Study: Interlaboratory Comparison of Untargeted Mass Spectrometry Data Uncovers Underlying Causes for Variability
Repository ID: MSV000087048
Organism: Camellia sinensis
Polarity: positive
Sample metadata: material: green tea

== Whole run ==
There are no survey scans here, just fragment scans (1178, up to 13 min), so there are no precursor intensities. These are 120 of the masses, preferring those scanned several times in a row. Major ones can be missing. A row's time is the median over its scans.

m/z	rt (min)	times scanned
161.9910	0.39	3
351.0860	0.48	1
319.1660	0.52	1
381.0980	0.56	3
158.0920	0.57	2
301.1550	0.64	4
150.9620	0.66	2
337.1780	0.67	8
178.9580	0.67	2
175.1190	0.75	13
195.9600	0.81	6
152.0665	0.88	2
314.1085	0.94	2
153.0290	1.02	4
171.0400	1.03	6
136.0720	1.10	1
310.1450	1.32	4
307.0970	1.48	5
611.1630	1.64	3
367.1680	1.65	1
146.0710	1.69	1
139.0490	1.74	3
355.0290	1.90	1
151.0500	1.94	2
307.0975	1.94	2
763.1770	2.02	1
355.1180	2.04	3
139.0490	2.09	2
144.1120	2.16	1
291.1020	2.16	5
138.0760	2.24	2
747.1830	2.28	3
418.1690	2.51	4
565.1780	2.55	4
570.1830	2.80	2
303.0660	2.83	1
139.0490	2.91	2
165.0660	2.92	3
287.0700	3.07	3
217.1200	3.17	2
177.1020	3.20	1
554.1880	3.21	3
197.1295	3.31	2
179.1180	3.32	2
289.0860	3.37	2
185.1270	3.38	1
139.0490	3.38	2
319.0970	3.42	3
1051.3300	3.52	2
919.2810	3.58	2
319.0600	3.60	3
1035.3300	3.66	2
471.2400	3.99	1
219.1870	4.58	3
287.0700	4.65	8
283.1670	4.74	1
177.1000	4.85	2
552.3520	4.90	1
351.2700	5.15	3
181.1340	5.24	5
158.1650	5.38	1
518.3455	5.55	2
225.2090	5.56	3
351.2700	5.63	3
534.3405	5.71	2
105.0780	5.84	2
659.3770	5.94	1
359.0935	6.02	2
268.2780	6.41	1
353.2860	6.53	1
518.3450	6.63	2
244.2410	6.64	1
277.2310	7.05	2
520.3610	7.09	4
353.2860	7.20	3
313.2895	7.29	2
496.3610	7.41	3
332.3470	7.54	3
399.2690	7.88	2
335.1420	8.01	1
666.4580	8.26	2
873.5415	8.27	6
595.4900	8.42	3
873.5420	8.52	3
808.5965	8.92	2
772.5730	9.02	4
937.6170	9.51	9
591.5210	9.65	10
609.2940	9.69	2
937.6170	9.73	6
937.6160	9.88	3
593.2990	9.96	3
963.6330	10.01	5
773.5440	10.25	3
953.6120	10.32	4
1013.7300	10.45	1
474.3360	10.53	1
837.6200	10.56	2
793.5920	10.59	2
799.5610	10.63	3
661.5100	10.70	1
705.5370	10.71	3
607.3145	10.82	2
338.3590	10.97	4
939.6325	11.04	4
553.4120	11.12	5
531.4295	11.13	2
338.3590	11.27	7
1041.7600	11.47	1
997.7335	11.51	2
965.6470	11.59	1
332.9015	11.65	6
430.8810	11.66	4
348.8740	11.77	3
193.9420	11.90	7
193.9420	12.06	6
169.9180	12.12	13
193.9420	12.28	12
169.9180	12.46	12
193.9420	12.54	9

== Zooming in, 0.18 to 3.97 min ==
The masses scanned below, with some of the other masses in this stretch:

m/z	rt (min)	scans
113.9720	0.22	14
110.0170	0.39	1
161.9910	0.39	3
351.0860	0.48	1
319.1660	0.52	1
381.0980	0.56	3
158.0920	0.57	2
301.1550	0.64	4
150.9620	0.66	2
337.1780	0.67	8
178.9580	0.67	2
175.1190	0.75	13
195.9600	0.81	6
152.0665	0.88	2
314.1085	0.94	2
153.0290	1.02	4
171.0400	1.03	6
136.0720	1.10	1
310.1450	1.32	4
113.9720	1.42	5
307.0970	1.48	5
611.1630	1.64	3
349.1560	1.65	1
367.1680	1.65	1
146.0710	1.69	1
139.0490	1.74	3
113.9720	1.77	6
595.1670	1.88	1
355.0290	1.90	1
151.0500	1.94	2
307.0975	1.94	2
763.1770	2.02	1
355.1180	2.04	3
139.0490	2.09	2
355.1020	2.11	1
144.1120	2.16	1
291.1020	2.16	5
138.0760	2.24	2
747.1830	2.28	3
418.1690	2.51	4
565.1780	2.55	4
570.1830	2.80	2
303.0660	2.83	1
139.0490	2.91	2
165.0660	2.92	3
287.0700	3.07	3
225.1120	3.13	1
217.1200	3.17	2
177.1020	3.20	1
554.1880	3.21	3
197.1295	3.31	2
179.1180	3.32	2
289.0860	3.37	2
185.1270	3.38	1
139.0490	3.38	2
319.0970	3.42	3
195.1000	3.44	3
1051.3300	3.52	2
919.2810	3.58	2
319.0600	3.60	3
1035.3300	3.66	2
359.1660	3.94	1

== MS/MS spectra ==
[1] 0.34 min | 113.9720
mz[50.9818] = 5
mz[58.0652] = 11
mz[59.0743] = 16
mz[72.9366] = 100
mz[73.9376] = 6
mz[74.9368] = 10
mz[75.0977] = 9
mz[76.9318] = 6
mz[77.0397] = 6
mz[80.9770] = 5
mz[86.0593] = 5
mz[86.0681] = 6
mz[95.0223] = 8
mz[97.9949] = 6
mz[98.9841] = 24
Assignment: Reads as inorganic or metal-containing ion.

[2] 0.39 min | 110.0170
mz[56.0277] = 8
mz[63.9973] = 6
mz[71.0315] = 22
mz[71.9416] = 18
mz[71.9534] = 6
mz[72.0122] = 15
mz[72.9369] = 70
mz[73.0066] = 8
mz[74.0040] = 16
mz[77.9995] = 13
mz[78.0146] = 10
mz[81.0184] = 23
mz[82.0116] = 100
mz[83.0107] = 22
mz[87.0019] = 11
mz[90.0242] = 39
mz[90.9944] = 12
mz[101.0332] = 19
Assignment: Reads as inorganic or metal-containing ion. A better scan would help confirm this.

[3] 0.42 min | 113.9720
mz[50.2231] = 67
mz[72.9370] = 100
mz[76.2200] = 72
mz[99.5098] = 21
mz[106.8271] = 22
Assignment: Reads as inorganic or metal-containing ion. A better scan would help confirm this.

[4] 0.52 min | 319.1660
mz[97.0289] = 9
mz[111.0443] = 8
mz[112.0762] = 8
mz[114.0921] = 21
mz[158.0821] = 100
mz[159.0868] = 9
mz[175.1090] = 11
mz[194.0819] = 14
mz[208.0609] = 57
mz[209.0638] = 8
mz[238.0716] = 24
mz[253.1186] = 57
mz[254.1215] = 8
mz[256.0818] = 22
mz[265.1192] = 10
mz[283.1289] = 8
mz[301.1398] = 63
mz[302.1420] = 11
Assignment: Ion formula probably C17H23N2O4+. The call may need more than this one scan.
Assigned peaks: 97.0289 C5H5O2+; 111.0443 C6H7O2+; 112.0762 C6H10NO+; 114.0921 C6H12NO+; 158.0821 C7H12NO3+ (loss of C10H11NO); 175.1090 C7H15N2O3+ (loss of C10H8O); 194.0819 C10H12NO3+ (loss of C7H11NO); 208.0609 C10H10NO4+ (loss of C7H13N); 253.1186 C12H17N2O4+ (loss of C5H6); 265.1192 C13H17N2O4+ (loss of C4H6)

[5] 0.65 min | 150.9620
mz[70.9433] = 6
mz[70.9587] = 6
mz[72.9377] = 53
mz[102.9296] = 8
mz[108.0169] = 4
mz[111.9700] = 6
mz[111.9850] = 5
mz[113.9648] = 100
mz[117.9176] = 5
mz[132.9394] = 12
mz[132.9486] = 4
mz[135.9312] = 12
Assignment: Reads as inorganic or metal-containing ion.

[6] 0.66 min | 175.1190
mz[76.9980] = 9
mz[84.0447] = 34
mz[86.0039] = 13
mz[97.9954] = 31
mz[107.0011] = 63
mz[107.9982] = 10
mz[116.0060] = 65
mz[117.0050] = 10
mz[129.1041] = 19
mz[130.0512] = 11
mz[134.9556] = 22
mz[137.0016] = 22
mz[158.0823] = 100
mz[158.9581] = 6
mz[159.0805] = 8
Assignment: Ion formula probably C6H15N4O2+. The call may need more than this one scan. Much of the strong signal is not assigned to this ion.

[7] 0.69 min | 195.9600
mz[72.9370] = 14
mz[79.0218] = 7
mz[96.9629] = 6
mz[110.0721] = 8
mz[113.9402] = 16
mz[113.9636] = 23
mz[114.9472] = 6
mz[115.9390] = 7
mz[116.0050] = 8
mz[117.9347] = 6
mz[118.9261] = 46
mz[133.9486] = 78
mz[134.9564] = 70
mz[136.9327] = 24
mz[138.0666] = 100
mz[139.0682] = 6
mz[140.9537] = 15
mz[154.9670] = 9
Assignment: Reads as inorganic or metal-containing ion.

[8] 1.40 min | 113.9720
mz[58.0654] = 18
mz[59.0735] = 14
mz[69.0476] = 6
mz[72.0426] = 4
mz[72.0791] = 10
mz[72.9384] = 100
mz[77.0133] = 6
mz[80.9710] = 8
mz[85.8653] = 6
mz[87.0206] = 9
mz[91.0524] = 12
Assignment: Reads as inorganic or metal-containing ion. A better scan would help confirm this.

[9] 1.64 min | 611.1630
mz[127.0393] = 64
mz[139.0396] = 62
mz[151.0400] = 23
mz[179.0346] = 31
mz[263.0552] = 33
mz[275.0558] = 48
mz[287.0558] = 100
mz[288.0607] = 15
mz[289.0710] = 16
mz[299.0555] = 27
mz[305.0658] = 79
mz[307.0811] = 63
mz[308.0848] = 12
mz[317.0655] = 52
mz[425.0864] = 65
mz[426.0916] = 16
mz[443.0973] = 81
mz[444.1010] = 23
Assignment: Ion formula probably C27H31O16+. A better scan would help confirm this.
Assigned peaks: 127.0393 C6H7O3+; 139.0396 C7H7O3+; 151.0400 C8H7O3+; 179.0346 C9H7O4+; 263.0552 C13H11O6+; 275.0558 C14H11O6+; 287.0558 C15H11O6+; 289.0710 C15H13O6+; 299.0555 C16H11O6+; 305.0658 C15H13O7+; 307.0811 C15H15O7+; 317.0655 C16H13O7+; 443.0973 C22H19O10+ (loss of C5H12O6)

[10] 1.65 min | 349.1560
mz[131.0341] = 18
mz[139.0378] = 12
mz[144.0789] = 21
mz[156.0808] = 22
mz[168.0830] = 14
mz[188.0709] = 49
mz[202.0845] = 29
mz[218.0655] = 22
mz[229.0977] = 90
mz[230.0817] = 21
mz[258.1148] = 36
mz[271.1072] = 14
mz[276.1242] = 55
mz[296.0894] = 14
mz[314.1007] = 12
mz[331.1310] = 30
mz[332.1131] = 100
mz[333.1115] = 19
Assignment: Reads as calcium adduct ion (CaC18H26N2ONa+).

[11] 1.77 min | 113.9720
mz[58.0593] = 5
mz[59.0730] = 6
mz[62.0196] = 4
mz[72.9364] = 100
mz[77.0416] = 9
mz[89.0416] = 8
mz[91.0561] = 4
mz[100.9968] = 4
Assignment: Reads as inorganic or metal-containing ion.

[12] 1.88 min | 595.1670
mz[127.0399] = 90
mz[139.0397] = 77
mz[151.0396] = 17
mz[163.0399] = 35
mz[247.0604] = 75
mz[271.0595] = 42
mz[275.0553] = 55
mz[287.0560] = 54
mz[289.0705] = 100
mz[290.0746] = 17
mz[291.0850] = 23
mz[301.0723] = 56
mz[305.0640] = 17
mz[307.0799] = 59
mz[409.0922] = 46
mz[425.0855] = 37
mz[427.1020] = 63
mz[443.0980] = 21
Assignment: Ion formula probably C27H31O15+. A better scan would help confirm this.
Assigned peaks: 127.0399 C6H7O3+; 139.0397 C7H7O3+; 151.0396 C8H7O3+; 163.0399 C9H7O3+; 247.0604 C13H11O5+; 271.0595 C15H11O5+; 275.0553 C14H11O6+; 287.0560 C15H11O6+; 289.0705 C15H13O6+; 291.0850 C15H15O6+; 301.0723 C16H13O6+; 305.0640 C15H13O7+; 307.0799 C15H15O7+; 427.1020 C22H19O9+ (loss of C5H12O6); 443.0980 C22H19O10+ (loss of C5H12O5)
Chance of each structure for C27H31O15 [M]+: Cyanidin-3-O-rutinoside, CC1OC(OCC2OC(Oc3cc4c(O)cc(O)cc4[o+]c3-c3ccc(O)c(O)c3)C(O)C(O)C2O)C(O)C(O)C1O, p=24%; other, p=76%

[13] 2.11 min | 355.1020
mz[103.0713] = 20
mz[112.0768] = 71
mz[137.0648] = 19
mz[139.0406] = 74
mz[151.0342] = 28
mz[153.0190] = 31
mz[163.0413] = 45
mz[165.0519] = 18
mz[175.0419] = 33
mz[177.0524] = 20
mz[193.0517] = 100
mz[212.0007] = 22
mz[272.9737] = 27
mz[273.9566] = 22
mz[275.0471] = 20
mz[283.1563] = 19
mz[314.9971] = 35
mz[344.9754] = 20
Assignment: Ion formula probably C16H19O9+. A better scan would help confirm this. Much of the strong signal is not assigned to this ion.

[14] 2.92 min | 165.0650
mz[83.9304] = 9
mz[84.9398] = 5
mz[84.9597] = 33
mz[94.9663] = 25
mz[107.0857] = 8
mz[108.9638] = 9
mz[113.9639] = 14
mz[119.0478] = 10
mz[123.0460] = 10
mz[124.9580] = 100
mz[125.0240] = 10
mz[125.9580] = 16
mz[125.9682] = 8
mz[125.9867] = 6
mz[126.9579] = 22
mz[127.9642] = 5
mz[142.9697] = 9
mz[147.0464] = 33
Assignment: Reads as inorganic or metal-containing ion. A better scan would help confirm this.

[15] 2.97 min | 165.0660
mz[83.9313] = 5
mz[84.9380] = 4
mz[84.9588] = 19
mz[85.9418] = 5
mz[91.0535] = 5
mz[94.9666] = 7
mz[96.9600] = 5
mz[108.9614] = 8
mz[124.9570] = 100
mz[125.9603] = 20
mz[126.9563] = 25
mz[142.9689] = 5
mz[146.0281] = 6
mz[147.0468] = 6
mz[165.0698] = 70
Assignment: Reads as inorganic or metal-containing ion. A better scan would help confirm this.

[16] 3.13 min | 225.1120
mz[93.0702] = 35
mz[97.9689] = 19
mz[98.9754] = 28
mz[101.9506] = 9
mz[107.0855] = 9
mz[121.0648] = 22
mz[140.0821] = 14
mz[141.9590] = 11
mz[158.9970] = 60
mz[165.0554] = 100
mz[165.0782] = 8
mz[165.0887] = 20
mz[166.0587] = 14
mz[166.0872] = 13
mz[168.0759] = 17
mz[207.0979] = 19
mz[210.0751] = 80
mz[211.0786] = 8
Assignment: Ion formula probably C12H17O4+. A better scan would help confirm this.

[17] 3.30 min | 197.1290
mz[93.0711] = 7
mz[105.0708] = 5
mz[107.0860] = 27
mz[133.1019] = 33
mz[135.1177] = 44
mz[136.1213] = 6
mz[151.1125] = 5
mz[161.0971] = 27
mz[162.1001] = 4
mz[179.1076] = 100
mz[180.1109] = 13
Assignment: Ion formula probably C10H17N2O2+.

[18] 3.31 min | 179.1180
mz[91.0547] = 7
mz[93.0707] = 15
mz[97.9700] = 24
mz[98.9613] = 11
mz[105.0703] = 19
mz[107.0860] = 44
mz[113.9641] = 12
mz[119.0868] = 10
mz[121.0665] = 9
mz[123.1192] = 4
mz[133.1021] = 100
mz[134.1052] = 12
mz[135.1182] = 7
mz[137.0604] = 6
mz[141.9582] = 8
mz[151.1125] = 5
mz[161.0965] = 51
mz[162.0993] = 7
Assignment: The ion is C10H15N2O+.

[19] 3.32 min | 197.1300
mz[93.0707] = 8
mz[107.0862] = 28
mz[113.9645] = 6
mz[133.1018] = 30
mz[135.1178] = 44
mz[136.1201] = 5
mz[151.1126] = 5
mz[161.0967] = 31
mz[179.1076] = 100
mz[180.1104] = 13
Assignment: Ion formula probably C10H17N2O2+.

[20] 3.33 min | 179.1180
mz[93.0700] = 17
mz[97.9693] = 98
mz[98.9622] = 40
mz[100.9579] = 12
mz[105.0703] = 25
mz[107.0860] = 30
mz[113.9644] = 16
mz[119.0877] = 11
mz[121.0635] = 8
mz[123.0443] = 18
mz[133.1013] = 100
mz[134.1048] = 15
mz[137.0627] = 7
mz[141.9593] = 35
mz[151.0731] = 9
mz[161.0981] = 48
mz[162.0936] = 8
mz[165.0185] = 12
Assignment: The ion is C10H15N2O+.

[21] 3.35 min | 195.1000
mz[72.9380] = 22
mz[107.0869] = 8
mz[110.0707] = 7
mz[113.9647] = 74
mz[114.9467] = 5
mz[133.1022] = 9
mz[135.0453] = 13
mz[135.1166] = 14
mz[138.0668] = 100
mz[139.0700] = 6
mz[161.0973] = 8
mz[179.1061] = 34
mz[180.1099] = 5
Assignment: Ion formula probably C11H15O3+. A better scan would help confirm this.

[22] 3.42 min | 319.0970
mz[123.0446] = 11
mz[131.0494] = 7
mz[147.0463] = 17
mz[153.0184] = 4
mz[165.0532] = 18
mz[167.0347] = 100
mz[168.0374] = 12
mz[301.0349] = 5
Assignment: Ion formula probably C20H15O4+. A better scan would help confirm this.
Assigned peaks: 123.0446 C7H7O2+ (loss of C13H8O2); 131.0494 C9H7O+ (loss of C11H8O3); 153.0184 C7H5O4+ (loss of C13H10); 165.0532 C9H9O3+ (loss of C11H6O); 167.0347 C8H7O4+ (loss of C12H8)

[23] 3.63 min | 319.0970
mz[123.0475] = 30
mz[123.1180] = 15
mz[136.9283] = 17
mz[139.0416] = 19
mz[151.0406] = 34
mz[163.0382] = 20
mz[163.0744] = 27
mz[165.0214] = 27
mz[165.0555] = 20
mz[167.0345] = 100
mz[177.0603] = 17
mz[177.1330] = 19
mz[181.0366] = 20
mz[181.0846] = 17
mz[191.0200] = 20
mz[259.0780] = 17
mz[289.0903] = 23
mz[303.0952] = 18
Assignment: Ion formula probably C20H15O4+. A better scan would help confirm this.

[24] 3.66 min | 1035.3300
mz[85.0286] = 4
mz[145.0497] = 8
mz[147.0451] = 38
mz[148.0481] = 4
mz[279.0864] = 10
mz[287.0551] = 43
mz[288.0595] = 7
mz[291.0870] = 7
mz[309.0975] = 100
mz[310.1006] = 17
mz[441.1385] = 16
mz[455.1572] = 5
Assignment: Ion formula probably C48H59O25+.
Assigned peaks: 85.0286 C4H5O2+; 145.0497 C6H9O4+; 147.0451 C9H7O2+; 279.0864 C14H15O6+; 287.0551 C15H11O6+; 291.0870 C15H15O6+; 309.0975 C15H17O7+; 441.1385 C20H25O11+

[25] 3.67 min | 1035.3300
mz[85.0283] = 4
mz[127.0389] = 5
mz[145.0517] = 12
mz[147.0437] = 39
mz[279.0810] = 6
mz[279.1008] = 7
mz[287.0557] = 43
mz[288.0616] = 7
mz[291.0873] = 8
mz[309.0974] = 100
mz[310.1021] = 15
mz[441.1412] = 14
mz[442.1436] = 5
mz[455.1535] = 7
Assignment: Ion formula probably C48H59O25+.
Assigned peaks: 85.0283 C4H5O2+; 127.0389 C6H7O3+; 147.0437 C9H7O2+; 279.0810 C21H11O+; 279.1008 C18H15O3+; 287.0557 C15H11O6+; 291.0873 C15H15O6+; 309.0974 C15H17O7+; 455.1535 C21H27O11+

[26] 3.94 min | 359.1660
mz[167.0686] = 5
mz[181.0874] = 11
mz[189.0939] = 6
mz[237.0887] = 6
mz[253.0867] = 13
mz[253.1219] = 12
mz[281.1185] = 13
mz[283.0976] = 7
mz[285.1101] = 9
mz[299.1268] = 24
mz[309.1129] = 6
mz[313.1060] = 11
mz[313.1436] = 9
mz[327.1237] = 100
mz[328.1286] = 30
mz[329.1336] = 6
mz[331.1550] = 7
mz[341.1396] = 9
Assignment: Reads as metal adduct ion.

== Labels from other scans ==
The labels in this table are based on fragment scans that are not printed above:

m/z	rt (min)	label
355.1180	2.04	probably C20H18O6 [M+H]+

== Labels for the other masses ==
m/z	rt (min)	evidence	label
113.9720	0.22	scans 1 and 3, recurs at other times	probably an inorganic or metal-containing ion (perhaps background, or a peak's tail)
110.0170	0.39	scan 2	probably an inorganic or metal-containing ion
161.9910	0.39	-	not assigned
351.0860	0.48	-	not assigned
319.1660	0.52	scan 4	tentatively C17H23N2O4+
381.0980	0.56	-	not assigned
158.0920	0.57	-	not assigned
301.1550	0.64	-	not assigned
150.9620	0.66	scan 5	probably an inorganic or metal-containing ion
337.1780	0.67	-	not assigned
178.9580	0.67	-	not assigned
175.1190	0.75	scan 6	tentatively C6H15N4O2+ (the spectrum may be mixed)
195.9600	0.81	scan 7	probably an inorganic or metal-containing ion
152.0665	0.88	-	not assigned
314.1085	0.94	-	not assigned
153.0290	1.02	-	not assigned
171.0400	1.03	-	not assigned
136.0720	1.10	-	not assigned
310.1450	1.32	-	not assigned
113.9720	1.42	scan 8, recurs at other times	probably an inorganic or metal-containing ion (perhaps background, or a peak's tail)
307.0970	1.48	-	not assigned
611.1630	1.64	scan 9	tentatively C27H31O16+
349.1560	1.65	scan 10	probably a calcium adduct ion
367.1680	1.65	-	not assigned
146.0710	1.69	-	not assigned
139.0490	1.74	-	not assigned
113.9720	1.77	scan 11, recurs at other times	probably an inorganic or metal-containing ion (perhaps background, or a peak's tail)
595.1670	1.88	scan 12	tentatively C27H31O15+
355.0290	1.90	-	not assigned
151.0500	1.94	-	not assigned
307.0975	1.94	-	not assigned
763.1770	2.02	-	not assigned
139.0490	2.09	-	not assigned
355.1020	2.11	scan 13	tentatively C16H19O9+ (the spectrum may be mixed)
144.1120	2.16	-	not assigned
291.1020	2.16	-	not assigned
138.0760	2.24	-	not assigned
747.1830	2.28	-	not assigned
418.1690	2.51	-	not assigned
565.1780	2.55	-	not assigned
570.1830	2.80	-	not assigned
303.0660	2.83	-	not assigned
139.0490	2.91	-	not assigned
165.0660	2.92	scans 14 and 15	probably an inorganic or metal-containing ion
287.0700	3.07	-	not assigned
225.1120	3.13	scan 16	tentatively C12H17O4+
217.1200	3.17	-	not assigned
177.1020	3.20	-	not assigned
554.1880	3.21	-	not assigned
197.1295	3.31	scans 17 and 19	tentatively C10H17N2O2+
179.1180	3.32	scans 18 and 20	probably C10H15N2O+
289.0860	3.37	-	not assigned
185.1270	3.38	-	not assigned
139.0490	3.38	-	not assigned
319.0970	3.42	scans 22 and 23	tentatively C20H15O4+
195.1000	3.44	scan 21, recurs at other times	tentatively C11H15O3+ (perhaps background, or a peak's tail)
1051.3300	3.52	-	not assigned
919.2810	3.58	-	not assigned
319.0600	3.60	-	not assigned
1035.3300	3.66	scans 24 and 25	tentatively C48H59O25+
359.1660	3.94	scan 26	probably a metal adduct ion